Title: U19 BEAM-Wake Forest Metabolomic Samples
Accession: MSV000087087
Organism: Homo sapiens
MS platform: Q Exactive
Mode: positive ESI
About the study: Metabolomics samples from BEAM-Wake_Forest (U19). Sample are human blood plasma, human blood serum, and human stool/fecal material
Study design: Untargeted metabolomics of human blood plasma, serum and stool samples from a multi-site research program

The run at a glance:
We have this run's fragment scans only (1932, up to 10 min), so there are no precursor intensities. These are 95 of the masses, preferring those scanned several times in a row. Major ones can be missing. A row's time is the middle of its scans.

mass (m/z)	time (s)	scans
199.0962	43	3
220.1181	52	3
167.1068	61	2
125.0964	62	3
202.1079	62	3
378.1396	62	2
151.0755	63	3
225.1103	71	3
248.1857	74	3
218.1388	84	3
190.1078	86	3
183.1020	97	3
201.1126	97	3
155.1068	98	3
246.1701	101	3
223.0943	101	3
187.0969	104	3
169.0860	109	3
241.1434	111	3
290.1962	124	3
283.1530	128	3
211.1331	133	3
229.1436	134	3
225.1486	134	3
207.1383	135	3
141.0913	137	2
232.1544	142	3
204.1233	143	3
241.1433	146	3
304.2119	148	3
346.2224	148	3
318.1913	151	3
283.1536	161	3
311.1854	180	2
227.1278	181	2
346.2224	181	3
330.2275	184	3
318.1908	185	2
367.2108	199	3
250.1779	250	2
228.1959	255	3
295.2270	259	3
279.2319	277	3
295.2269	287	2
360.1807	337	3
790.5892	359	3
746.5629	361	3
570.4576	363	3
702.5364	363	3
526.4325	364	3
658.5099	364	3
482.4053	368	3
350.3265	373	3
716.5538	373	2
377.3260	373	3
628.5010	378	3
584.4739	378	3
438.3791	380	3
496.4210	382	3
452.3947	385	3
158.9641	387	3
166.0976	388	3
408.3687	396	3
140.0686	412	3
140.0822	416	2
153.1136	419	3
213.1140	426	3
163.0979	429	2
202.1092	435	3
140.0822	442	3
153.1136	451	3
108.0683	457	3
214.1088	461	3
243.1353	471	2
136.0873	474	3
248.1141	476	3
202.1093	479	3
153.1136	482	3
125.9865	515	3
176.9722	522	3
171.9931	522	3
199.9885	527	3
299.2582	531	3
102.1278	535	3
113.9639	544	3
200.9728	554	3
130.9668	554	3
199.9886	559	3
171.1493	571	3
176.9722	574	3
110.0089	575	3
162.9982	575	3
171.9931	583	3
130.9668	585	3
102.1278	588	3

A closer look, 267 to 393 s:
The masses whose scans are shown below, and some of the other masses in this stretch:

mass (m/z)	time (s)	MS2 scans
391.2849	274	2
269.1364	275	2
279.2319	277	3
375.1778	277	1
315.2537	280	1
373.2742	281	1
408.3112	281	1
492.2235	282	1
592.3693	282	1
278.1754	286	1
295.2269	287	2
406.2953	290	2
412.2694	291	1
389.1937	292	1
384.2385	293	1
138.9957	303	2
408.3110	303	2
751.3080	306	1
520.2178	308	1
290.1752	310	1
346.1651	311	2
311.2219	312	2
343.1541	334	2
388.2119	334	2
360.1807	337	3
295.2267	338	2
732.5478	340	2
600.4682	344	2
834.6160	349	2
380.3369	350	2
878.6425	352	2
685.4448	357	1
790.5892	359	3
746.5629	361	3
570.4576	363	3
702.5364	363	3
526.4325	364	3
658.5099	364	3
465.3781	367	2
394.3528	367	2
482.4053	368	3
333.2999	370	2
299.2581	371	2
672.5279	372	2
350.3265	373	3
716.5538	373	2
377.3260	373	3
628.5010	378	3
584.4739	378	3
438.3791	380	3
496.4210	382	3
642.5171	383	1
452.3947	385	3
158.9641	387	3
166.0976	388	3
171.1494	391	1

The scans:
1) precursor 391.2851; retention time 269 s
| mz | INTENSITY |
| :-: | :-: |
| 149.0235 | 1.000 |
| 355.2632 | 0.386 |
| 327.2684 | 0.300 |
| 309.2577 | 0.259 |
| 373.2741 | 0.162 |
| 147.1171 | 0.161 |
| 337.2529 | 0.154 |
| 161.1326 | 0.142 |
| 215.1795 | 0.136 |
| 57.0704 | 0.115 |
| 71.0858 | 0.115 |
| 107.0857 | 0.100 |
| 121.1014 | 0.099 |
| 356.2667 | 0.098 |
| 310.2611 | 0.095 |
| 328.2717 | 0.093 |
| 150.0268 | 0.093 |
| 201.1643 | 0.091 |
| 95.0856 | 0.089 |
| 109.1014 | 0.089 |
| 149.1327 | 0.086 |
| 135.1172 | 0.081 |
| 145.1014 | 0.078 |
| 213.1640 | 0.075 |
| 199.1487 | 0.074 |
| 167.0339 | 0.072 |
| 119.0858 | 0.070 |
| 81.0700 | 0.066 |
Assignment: Composition C24H39O4+; not identified further. Class: Steroids and steroid derivatives.
Annotated peaks:
  57.0704 = C4H9+
  71.0858 = C5H11+
  81.0700 = C6H9+
  95.0856 = C7H11+
  107.0857 = C8H11+
  109.1014 = C8H13+
  119.0858 = C9H11+
  121.1014 = C9H13+
  135.1172 = C10H15+
  145.1014 = C11H13+
  147.1171 = C11H15+
  149.0235 = C8H5O3+
  149.1327 = C11H17+
  161.1326 = C12H17+
  167.0339 = C8H7O4+
  199.1487 = C15H19+ (C9H20O4 lost)
  201.1643 = C15H21+ (C9H18O4 lost)
  213.1640 = C16H21+ (C8H18O4 lost)
  215.1795 = C16H23+ (C8H16O4 lost)
  309.2577 = C23H33+
  327.2684 = C23H35O+ (CH2O2 + H2O lost)
  337.2529 = C24H33O+ (3 H2O lost)
  355.2632 = C24H35O2+ (2 H2O lost)
  373.2741 = C24H37O3+ (H2O lost)

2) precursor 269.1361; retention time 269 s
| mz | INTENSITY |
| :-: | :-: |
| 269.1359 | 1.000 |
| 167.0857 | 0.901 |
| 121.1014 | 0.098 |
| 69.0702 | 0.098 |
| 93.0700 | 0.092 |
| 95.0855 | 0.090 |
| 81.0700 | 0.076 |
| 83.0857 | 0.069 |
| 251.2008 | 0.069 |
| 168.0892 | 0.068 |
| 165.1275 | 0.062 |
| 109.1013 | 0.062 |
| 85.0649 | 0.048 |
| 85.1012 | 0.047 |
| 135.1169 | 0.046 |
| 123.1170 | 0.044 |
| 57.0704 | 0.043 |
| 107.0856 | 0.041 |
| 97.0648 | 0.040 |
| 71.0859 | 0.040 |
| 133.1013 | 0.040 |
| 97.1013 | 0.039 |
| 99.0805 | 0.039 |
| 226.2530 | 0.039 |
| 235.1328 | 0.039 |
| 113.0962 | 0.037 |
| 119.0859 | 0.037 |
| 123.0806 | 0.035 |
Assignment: Ion formula probably C12H22NaO5+.

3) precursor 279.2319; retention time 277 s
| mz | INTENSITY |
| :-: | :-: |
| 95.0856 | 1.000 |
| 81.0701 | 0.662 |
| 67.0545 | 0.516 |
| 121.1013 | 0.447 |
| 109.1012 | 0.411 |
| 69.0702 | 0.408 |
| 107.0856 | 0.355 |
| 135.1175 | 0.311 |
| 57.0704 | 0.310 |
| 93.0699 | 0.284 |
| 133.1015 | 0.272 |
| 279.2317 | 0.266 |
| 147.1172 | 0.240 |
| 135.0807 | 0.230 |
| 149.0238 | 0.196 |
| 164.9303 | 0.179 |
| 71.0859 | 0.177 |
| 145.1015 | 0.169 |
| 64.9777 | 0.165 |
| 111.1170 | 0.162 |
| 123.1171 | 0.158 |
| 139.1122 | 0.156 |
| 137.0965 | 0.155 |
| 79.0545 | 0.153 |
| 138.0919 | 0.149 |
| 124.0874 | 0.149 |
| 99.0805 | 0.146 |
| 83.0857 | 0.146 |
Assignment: Composition C18H31O2+; not identified further. Class: Fatty Acyls.
Annotated peaks:
  57.0704 = C4H9+
  67.0545 = C5H7+
  69.0702 = C5H9+
  71.0859 = C5H11+
  79.0545 = C6H7+
  81.0701 = C6H9+ (C12H22O2 lost)
  83.0857 = C6H11+ (C12H20O2 lost)
  93.0699 = C7H9+ (C11H22O2 lost)
  95.0856 = C7H11+ (C11H20O2 lost)
  99.0805 = C6H11O+ (C12H20O lost)
  107.0856 = C8H11+ (C10H20O2 lost)
  109.1012 = C8H13+ (C10H18O2 lost)
  111.1170 = C8H15+ (C10H16O2 lost)
  121.1013 = C9H13+ (C9H18O2 lost)
  123.1171 = C9H15+ (C9H16O2 lost)
  133.1015 = C10H13+ (C8H18O2 lost)
  135.0807 = C9H11O+ (C9H20O lost)
  135.1175 = C10H15+ (C8H16O2 lost)
  137.0965 = C9H13O+ (C9H18O lost)
  139.1122 = C9H15O+ (C9H16O lost)
  145.1015 = C11H13+
  147.1172 = C11H15+ (C7H16O2 lost)
  279.2317 = C18H31O2+ precursor

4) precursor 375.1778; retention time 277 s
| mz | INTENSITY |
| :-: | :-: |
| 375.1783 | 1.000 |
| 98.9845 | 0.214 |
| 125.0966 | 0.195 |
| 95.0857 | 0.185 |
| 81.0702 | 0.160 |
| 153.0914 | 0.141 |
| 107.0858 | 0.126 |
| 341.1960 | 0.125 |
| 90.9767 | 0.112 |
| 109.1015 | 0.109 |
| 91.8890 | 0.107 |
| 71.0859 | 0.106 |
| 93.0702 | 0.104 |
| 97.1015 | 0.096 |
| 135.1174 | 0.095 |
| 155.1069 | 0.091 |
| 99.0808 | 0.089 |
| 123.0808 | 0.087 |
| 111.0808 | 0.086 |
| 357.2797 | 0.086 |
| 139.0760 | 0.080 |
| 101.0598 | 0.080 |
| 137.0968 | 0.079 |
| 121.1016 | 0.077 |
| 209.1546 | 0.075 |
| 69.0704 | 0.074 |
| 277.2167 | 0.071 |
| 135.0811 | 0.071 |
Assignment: Ion formula probably C19H28NaO6+.
Annotated peaks:
  69.0704 = C5H9+
  71.0859 = C5H11+
  81.0702 = C6H9+
  93.0702 = C7H9+
  95.0857 = C7H11+
  97.1015 = C7H13+
  99.0808 = C6H11O+
  101.0598 = C5H9O2+
  107.0858 = C8H11+
  109.1015 = C8H13+
  111.0808 = C7H11O+
  121.1016 = C9H13+
  125.0966 = C8H13O+
  135.0811 = C9H11O+
  135.1174 = C10H15+
  137.0968 = C9H13O+
  139.0760 = C8H11O2+
  153.0914 = C9H13O2+
  155.1069 = C9H15O2+
  209.1546 = C13H21O2+ (C6H7NaO4 lost)
  375.1783 = C19H28NaO6+ precursor

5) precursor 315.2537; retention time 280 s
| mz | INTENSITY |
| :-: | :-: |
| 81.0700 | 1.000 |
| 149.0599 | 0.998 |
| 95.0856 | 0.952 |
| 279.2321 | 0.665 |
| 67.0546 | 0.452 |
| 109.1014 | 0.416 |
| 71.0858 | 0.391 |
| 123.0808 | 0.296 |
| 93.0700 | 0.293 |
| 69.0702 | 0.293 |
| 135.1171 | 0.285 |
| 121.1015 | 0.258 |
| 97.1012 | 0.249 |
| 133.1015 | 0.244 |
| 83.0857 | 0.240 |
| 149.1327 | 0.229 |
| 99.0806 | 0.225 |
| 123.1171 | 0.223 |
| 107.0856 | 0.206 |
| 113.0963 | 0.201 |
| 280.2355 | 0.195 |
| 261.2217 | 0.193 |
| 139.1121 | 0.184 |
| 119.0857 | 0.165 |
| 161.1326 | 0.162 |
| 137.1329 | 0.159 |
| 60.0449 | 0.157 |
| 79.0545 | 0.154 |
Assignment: Tentatively the lipid FA 18:1;O2 (C18H34O4, [M+H]+).
Annotated peaks:
  67.0546 = C5H7+
  69.0702 = C5H9+
  71.0858 = C5H11+
  79.0545 = C6H7+
  81.0700 = C6H9+
  83.0857 = C6H11+
  93.0700 = C7H9+
  95.0856 = C7H11+
  97.1012 = C7H13+
  99.0806 = C6H11O+
  107.0856 = C8H11+
  109.1014 = C8H13+
  113.0963 = C7H13O+
  119.0857 = C9H11+
  121.1015 = C9H13+
  123.1171 = C9H15+ (C9H20O4 lost)
  133.1015 = C10H13+
  135.1171 = C10H15+
  137.1329 = C10H17+ (C8H18O4 lost)
  139.1121 = C9H15O+ (C9H20O3 lost)
  149.1327 = C11H17+
  161.1326 = C12H17+
  261.2217 = C18H29O+ (3 H2O lost)
  279.2321 = C18H31O2+ (2 H2O lost)

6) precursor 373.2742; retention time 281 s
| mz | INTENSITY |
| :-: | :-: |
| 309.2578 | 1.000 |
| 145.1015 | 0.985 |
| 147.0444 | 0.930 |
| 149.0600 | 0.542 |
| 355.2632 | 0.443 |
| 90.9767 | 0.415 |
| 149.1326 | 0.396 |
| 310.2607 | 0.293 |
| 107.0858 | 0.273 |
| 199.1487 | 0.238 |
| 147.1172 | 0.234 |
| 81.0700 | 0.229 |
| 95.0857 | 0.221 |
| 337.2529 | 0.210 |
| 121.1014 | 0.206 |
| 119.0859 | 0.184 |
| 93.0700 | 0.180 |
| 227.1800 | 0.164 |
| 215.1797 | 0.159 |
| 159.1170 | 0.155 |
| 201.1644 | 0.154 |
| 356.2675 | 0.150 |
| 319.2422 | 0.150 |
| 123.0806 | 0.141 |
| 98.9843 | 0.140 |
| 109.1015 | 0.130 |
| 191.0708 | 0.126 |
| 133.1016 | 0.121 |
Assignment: Composition C24H37O3+; not identified further. Class: Steroids and steroid derivatives.
Annotated peaks:
  81.0700 = C6H9+
  93.0700 = C7H9+
  95.0857 = C7H11+
  107.0858 = C8H11+
  109.1015 = C8H13+
  119.0859 = C9H11+
  121.1014 = C9H13+
  133.1016 = C10H13+
  145.1015 = C11H13+
  147.0444 = C9H7O2+
  147.1172 = C11H15+
  149.0600 = C9H9O2+
  149.1326 = C11H17+
  159.1170 = C12H15+
  191.0708 = C11H11O3+ (C13H26 lost)
  199.1487 = C15H19+ (C9H18O3 lost)
  201.1644 = C15H21+ (C9H16O3 lost)
  215.1797 = C16H23+ (C8H14O3 lost)
  227.1800 = C17H23+ (C7H14O3 lost)
  309.2578 = C23H33+ (CH2O2 + H2O lost)
  319.2422 = C24H31+ (3 H2O lost)
  337.2529 = C24H33O+ (2 H2O lost)
  355.2632 = C24H35O2+ (H2O lost)

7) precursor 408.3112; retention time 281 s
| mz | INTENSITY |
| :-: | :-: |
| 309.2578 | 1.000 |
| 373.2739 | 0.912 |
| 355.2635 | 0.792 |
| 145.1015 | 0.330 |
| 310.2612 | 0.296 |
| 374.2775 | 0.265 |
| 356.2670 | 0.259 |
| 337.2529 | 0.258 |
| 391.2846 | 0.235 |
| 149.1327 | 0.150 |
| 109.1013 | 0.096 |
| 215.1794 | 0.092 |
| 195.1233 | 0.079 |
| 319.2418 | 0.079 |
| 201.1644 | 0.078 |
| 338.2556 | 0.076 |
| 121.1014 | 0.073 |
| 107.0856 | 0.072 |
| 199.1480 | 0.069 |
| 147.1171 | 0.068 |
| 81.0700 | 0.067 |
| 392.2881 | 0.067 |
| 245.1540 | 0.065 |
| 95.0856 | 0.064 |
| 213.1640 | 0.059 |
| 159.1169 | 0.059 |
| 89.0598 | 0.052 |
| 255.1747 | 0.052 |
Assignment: Tentative: 12-Ketolithocholic acid (C24H38O4, [M+NH4]+), C(C)(CCC(=O)O)C1CCC2C3CCC4CC(O)CCC4(C)C3CC(=O)C12C, or a close isomer. (Lipids and lipid-like molecules / Steroids and steroid derivatives).
Annotated peaks:
  81.0700 = C6H9+
  95.0856 = C7H11+
  107.0856 = C8H11+
  109.1013 = C8H13+
  121.1014 = C9H13+
  145.1015 = C11H13+
  147.1171 = C11H15+
  149.1327 = C11H17+
  159.1169 = C12H15+
  199.1480 = C15H19+
  201.1644 = C15H21+
  213.1640 = C16H21+
  215.1794 = C16H23+ (C8H19NO4 lost)
  309.2578 = C23H33+
  337.2529 = C24H33O+
  355.2635 = C24H35O2+ (2 H2O + NH3 lost)
  373.2739 = C24H37O3+ (H2O + NH3 lost)
  391.2846 = C24H39O4+ (NH3 lost)

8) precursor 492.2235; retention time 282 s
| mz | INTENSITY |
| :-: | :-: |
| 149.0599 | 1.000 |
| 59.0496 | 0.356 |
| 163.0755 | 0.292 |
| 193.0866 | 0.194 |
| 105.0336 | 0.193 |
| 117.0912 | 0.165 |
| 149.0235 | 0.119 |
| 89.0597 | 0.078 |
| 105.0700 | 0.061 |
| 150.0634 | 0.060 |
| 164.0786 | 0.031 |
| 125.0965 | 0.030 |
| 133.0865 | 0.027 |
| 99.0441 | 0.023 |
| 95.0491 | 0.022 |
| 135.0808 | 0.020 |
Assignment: C25H34NO9+; most likely C25H30O9 as [M+NH4]+. No structure assigned.
Annotated peaks:
  59.0496 = C3H7O+
  89.0597 = C4H9O2+
  105.0336 = C7H5O+
  105.0700 = C8H9+
  117.0912 = C6H13O2+
  149.0235 = C8H5O3+
  149.0599 = C9H9O2+
  163.0755 = C10H11O2+
  193.0866 = C11H13O3+

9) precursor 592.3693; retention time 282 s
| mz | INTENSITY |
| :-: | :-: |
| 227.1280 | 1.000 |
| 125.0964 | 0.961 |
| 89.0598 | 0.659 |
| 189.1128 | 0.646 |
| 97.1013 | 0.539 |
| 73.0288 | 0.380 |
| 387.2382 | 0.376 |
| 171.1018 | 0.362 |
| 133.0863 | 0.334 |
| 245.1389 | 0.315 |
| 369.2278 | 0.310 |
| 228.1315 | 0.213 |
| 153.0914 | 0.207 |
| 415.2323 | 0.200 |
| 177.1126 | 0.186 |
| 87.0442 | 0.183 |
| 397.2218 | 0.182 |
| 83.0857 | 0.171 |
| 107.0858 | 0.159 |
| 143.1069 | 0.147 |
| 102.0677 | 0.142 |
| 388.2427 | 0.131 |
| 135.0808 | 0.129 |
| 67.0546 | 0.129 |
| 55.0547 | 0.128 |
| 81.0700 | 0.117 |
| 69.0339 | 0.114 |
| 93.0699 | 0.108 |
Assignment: C29H54NO11+; most likely C29H50O11 as [M+NH4]+. No structure assigned.
Annotated peaks:
  55.0547 = C4H7+
  67.0546 = C5H7+
  69.0339 = C4H5O+
  73.0288 = C3H5O2+
  81.0700 = C6H9+
  83.0857 = C6H11+
  87.0442 = C4H7O2+
  89.0598 = C4H9O2+
  93.0699 = C7H9+
  97.1013 = C7H13+
  107.0858 = C8H11+
  125.0964 = C8H13O+
  133.0863 = C6H13O3+
  135.0808 = C9H11O+
  143.1069 = C8H15O2+
  153.0914 = C9H13O2+
  171.1018 = C9H15O3+
  177.1126 = C8H17O4+
  189.1128 = C9H17O4+
  227.1280 = C12H19O4+
  245.1389 = C12H21O5+
  369.2278 = C20H33O6+
  387.2382 = C20H35O7+
  415.2323 = C21H35O8+ (C8H19NO3 lost)

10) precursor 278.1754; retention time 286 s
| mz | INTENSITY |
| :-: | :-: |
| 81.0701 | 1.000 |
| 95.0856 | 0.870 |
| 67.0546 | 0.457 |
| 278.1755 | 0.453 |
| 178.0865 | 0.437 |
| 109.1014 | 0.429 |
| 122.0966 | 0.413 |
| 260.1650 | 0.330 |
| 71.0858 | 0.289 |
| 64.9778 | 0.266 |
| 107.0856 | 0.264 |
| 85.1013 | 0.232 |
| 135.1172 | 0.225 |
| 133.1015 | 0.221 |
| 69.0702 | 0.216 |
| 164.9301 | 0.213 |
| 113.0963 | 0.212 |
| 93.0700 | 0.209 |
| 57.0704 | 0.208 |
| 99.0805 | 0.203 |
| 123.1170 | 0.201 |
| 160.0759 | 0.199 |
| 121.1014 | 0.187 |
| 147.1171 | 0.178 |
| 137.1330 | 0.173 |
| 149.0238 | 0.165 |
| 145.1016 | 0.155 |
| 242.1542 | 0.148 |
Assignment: Ion formula probably C16H24NO3+. This ion alone may not settle the call.
Annotated peaks:
  57.0704 = C4H9+
  67.0546 = C5H7+
  69.0702 = C5H9+
  71.0858 = C5H11+
  81.0701 = C6H9+ (C10H15NO3 lost)
  85.1013 = C6H13+ (C10H11NO3 lost)
  93.0700 = C7H9+ (C9H15NO3 lost)
  95.0856 = C7H11+ (C9H13NO3 lost)
  99.0805 = C6H11O+ (C10H13NO2 lost)
  107.0856 = C8H11+ (C8H13NO3 lost)
  109.1014 = C8H13+ (C8H11NO3 lost)
  113.0963 = C7H13O+ (C9H11NO2 lost)
  121.1014 = C9H13+ (C7H11NO3 lost)
  122.0966 = C8H12N+ (C8H12O3 lost)
  123.1170 = C9H15+ (C7H9NO3 lost)
  133.1015 = C10H13+ (C6H11NO3 lost)
  135.1172 = C10H15+ (C6H9NO3 lost)
  137.1330 = C10H17+ (C6H7NO3 lost)
  145.1016 = C11H13+ (C5H11NO3 lost)
  147.1171 = C11H15+ (C5H9NO3 lost)
  149.0238 = C8H5O3+ (C8H19N lost)
  160.0759 = C10H10NO+ (C6H14O2 lost)
  178.0865 = C10H12NO2+ (C6H12O lost)
  242.1542 = C16H20NO+ (2 H2O lost)
  260.1650 = C16H22NO2+ (H2O lost)
  278.1755 = C16H24NO3+ precursor

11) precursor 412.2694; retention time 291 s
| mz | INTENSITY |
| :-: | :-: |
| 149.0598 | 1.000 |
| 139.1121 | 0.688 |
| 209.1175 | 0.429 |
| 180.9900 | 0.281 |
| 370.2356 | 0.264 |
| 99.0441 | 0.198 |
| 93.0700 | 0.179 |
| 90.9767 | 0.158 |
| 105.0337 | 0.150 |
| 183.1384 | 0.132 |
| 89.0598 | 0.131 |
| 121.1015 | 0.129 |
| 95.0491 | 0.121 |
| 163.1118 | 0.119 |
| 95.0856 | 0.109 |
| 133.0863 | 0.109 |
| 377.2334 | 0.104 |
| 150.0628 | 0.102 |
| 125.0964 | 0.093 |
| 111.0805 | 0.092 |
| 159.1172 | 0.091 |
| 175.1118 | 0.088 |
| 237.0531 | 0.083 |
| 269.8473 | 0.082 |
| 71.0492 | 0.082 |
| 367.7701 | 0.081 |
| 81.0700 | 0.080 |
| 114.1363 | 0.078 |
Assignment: Ion formula probably C22H38NO6+.
Annotated peaks:
  71.0492 = C4H7O+
  81.0700 = C6H9+
  93.0700 = C7H9+
  95.0491 = C6H7O+
  95.0856 = C7H11+
  99.0441 = C5H7O2+
  105.0337 = C7H5O+
  111.0805 = C7H11O+
  121.1015 = C9H13+
  125.0964 = C8H13O+
  139.1121 = C9H15O+
  149.0598 = C9H9O2+
  159.1172 = C12H15+
  163.1118 = C11H15O+
  175.1118 = C12H15O+
  183.1384 = C11H19O2+
  209.1175 = C12H17O3+
  370.2356 = C20H34O6+•
  377.2334 = C22H33O5+ (H2O + NH3 lost)

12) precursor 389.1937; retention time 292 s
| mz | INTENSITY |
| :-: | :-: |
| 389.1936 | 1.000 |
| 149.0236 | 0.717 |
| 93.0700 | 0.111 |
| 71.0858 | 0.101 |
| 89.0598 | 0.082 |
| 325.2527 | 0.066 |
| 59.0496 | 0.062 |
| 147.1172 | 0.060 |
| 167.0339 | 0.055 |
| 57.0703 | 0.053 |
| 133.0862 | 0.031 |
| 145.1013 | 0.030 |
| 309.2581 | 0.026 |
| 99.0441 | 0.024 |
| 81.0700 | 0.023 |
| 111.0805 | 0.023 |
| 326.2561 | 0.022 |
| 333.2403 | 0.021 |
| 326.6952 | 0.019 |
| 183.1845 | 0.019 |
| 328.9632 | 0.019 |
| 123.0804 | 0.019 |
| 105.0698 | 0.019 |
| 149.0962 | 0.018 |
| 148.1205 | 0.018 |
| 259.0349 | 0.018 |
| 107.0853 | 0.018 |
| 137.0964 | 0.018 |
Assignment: Ion formula probably C20H30NaO6+.
Annotated peaks:
  57.0703 = C4H9+
  59.0496 = C3H7O+
  71.0858 = C5H11+
  89.0598 = C4H9O2+
  93.0700 = C7H9+
  133.0862 = C6H13O3+
  145.1013 = C11H13+
  147.1172 = C11H15+
  149.0236 = C8H5O3+
  167.0339 = C8H7O4+
  389.1936 = C20H30NaO6+ precursor

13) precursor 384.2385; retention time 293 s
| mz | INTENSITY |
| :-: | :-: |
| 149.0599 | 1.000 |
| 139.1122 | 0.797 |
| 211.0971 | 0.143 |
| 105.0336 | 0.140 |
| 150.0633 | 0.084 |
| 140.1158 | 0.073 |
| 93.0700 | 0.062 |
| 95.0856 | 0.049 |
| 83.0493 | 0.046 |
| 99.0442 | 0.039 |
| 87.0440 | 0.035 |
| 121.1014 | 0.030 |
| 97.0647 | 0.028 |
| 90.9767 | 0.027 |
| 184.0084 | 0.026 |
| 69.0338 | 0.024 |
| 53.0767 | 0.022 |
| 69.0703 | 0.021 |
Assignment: C20H34NO6+; most likely C20H30O6 as [M+NH4]+. No structure assigned.
Annotated peaks:
  83.0493 = C5H7O+
  93.0700 = C7H9+
  95.0856 = C7H11+
  105.0336 = C7H5O+
  139.1122 = C9H15O+
  149.0599 = C9H9O2+
  211.0971 = C11H15O4+ (C9H19NO2 lost)

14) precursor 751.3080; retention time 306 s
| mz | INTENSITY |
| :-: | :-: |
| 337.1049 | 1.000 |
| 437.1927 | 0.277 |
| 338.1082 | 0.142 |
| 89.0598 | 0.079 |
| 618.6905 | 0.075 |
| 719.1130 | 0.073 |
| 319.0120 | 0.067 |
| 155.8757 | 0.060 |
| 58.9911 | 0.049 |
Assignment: Small ions: 89.0598 C4H9O2+. Ranked ion formulas (unconfirmed): C40H51N2O8S2+ 0.46.

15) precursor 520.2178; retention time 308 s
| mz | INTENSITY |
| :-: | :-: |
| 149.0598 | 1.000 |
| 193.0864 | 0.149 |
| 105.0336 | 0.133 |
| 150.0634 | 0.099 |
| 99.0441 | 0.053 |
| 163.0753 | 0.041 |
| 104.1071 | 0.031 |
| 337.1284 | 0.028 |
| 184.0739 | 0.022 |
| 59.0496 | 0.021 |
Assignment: C26H34NO10+; most likely C26H30O10 as [M+NH4]+. No structure assigned. Class: Benzene and substituted derivatives.
Annotated peaks:
  99.0441 = C5H7O2+
  105.0336 = C7H5O+
  149.0598 = C9H9O2+
  163.0753 = C10H11O2+
  193.0864 = C11H13O3+
Chance of each structure for C26H30O10 [M+NH4]+:
  O=C(CCC(=O)OCCOCCOC(=O)c1ccccc1)OCCOCCOC(=O)c1ccccc1 (in silico) (0.23)
  something else (0.77)

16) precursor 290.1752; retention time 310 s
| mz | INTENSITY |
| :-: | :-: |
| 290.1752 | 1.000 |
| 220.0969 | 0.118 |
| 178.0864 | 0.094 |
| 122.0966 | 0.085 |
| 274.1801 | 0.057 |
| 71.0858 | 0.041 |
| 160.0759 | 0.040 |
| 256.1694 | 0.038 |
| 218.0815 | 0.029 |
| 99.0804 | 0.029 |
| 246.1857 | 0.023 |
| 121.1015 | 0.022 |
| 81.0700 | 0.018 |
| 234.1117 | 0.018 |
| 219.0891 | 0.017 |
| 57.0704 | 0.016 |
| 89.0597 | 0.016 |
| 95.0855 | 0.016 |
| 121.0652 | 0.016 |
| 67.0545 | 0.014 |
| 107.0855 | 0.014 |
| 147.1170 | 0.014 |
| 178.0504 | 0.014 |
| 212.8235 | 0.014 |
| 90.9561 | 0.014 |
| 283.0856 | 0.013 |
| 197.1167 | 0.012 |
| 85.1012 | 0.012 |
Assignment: Composition C17H24NO3+; not identified further.
Annotated peaks:
  57.0704 = C4H9+
  67.0545 = C5H7+
  71.0858 = C5H11+
  81.0700 = C6H9+
  85.1012 = C6H13+
  95.0855 = C7H11+ (C10H13NO3 lost)
  99.0804 = C6H11O+ (C11H13NO2 lost)
  107.0855 = C8H11+ (C9H13NO3 lost)
  121.0652 = C8H9O+ (C9H15NO2 lost)
  121.1015 = C9H13+ (C8H11NO3 lost)
  122.0966 = C8H12N+ (C9H12O3 lost)
  147.1170 = C11H15+ (C6H9NO3 lost)
  160.0759 = C10H10NO+ (C7H14O2 lost)
  178.0504 = C9H8NO3+ (C8H16 lost)
  178.0864 = C10H12NO2+ (C7H12O lost)
  197.1167 = C11H17O3+ (C6H7N lost)
  218.0815 = C12H12NO3+ (C5H12 lost)
  219.0891 = C12H13NO3+•
  220.0969 = C12H14NO3+ (C5H10 lost)
  246.1857 = C16H24NO+ (CO2 lost)
  290.1752 = C17H24NO3+ precursor

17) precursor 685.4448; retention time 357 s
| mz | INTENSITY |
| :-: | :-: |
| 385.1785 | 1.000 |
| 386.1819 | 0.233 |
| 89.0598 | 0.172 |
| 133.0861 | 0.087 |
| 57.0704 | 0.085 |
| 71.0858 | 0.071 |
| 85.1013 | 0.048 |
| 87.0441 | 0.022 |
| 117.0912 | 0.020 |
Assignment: Small ions: 133.0861 C6H13O3+, 89.0598 C4H9O2+, 71.0858 C5H11+, 57.0704 C4H9+. Often a marker: 89.0598 (polyethylene glycol unit); isomers are possible.

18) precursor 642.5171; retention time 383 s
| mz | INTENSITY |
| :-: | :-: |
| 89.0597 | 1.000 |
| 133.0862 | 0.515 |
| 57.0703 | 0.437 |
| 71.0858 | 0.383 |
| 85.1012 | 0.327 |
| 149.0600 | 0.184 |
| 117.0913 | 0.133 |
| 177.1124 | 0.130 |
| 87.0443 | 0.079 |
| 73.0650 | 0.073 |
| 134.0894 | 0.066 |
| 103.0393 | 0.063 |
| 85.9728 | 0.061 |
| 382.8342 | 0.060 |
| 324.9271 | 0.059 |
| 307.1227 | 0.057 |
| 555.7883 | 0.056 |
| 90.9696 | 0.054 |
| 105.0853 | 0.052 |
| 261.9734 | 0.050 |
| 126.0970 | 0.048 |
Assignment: C33H72NO10+; most likely C33H68O10 as [M+NH4]+. No structure assigned. Class: Organooxygen compounds.
Annotated peaks:
  57.0703 = C4H9+
  71.0858 = C5H11+
  73.0650 = C4H9O+
  85.1012 = C6H13+
  87.0443 = C4H7O2+
  89.0597 = C4H9O2+
  103.0393 = C4H7O3+
  117.0913 = C6H13O2+
  133.0862 = C6H13O3+
  149.0600 = C9H9O2+
  177.1124 = C8H17O4+

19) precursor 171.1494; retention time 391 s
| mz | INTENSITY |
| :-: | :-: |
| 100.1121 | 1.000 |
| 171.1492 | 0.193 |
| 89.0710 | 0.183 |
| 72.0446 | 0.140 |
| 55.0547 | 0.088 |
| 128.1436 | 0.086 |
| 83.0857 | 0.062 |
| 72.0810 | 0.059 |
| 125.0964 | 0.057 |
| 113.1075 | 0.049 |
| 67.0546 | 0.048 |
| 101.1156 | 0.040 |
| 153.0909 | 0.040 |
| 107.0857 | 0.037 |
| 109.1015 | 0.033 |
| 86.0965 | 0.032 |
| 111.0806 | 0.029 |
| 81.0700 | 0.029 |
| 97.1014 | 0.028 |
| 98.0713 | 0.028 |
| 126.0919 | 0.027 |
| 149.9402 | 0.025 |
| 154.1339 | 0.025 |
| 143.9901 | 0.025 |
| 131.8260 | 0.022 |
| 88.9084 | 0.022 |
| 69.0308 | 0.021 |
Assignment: C9H19N2O+; most likely C9H18N2O as [M+H]+. No structure assigned.
Annotated peaks:
  55.0547 = C4H7+ (C5H12N2O lost)
  67.0546 = C5H7+ (C4H12N2O lost)
  72.0446 = C3H6NO+ (C6H13N lost)
  72.0810 = C4H10N+ (C5H9NO lost)
  83.0857 = C6H11+ (C3H8N2O lost)
  89.0710 = C3H9N2O+ (C6H10 lost)
  100.1121 = C6H14N+ (C3H5NO lost)
  113.1075 = C6H13N2+ (C3H6O lost)
  125.0964 = C8H13O+ (CH6N2 lost)
  128.1436 = C8H18N+ (HNCO lost)
  171.1492 = C9H19N2O+ precursor
Chance of each structure for C9H18N2O [M+H]+:
  3-amino-N-cyclohexylpropanamide, NCCC(=O)NC1CCCCC1 (0.04)
  1-Cyclohexyl-3-ethylurea, CCNC(=O)NC1CCCCC1 (0.04)
  2-amino-N-cyclohexylpropanamide, CC(N)C(=O)NC1CCCCC1 (0.03)
  something else (0.89)

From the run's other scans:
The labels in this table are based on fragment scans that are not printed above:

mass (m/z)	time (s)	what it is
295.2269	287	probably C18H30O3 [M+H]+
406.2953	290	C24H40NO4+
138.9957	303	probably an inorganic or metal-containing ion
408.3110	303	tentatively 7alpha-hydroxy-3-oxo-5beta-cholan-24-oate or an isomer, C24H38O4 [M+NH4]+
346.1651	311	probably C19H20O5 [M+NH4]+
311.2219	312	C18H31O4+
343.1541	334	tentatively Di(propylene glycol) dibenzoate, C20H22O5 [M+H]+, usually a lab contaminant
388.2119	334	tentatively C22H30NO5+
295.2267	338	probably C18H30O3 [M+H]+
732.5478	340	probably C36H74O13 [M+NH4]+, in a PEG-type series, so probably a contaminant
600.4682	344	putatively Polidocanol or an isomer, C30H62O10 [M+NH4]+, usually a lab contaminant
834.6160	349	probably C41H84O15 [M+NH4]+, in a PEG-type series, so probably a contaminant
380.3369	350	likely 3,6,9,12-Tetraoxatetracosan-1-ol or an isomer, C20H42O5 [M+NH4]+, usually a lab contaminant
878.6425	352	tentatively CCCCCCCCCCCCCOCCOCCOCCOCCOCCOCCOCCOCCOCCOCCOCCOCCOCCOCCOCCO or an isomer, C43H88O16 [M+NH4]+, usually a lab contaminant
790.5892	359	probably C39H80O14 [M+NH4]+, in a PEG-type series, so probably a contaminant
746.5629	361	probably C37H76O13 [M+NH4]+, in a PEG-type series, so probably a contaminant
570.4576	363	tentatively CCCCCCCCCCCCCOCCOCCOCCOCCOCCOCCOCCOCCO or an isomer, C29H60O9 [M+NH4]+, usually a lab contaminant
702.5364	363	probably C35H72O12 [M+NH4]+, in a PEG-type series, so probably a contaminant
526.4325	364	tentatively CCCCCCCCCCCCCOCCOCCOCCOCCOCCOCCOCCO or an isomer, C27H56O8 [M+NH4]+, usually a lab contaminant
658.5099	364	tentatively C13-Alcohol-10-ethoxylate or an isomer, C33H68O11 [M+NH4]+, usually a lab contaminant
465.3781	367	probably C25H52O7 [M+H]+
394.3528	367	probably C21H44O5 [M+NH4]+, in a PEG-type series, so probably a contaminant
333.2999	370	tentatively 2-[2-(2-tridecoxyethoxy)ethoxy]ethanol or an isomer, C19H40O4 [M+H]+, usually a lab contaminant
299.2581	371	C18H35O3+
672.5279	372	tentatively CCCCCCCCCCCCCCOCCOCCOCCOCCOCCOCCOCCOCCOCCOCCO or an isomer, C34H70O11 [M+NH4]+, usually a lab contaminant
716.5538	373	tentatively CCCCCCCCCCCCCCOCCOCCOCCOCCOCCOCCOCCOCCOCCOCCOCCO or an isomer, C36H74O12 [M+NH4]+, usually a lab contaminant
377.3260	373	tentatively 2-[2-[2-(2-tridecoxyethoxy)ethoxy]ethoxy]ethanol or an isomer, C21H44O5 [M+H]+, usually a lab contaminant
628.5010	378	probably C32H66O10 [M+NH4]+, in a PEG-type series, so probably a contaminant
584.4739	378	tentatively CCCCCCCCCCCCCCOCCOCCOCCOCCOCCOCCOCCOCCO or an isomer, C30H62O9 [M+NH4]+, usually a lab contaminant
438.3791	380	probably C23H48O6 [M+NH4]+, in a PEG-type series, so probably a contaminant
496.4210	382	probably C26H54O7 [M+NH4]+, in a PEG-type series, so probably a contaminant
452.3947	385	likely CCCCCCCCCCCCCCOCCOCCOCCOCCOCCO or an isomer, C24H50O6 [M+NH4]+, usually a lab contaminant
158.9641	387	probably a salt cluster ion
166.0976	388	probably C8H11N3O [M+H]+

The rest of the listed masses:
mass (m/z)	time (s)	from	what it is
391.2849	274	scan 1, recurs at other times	C24H39O4+ (perhaps background, or a peak's tail)
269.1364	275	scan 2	tentatively C12H22NaO5+
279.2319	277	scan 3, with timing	probably [M+H-2H2O]+ of the molecule that gives 315.2537 (tentatively FA 18:1;O2)
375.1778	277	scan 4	tentatively C19H28NaO6+
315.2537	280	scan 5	tentatively FA 18:1;O2, C18H34O4 [M+H]+
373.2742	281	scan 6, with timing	probably [M+H-H2O]+ of the molecule that gives 408.3112 (tentatively 12-Ketolithocholic acid or an isomer)
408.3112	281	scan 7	tentatively 12-Ketolithocholic acid or an isomer, C24H38O4 [M+NH4]+
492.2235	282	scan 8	probably C25H30O9 [M+NH4]+
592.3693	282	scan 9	probably C29H50O11 [M+NH4]+
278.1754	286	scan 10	tentatively C16H24NO3+
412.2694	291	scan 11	tentatively C22H38NO6+
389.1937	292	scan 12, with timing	probably [M+Na]+ of the molecule that gives 384.2385 (C20H30O6)
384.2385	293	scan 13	probably C20H30O6 [M+NH4]+
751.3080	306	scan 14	no label
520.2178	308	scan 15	probably C26H30O10 [M+NH4]+
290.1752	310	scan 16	C17H24NO3+
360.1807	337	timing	probably [M+NH4]+ of the molecule that gives 343.1541 (tentatively Di(propylene glycol) dibenzoate), usually a lab contaminant
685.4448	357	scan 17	no label
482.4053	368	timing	probably [M+NH4]+ of the molecule that gives 465.3781 (C25H52O7)
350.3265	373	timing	probably [M+NH4]+ of the molecule that gives 333.2999 (tentatively 2-[2-(2-tridecoxyethoxy)ethoxy]ethanol or an isomer), usually a lab contaminant
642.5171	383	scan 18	probably C33H68O10 [M+NH4]+, in a PEG-type series, so probably a contaminant
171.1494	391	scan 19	probably C9H18N2O [M+H]+

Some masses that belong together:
- At 280 s, 2 masses probably come from one molecule, tentatively FA 18:1;O2 (C18H34O4): 315.2537 [M+H]+ and 279.2319 [M+H-2H2O]+.
- At 281 s, 2 masses probably come from one molecule, tentatively 12-Ketolithocholic acid or an isomer (C24H38O4): 408.3112 [M+NH4]+ and 373.2742 [M+H-H2O]+.
- At 293 s, 2 masses probably come from one molecule, C20H30O6: 384.2385 [M+NH4]+ and 389.1937 [M+Na]+.
- At 334 s, 2 masses probably come from one molecule, tentatively Di(propylene glycol) dibenzoate (C20H22O5), usually a lab contaminant: 343.1541 [M+H]+ and 360.1807 [M+NH4]+.
- At 367 s, 2 masses probably come from one molecule, C25H52O7: 465.3781 [M+H]+ and 482.4053 [M+NH4]+.
- At 370 s, 2 masses probably come from one molecule, tentatively 2-[2-(2-tridecoxyethoxy)ethoxy]ethanol or an isomer (C19H40O4), usually a lab contaminant: 333.2999 [M+H]+ and 350.3265 [M+NH4]+.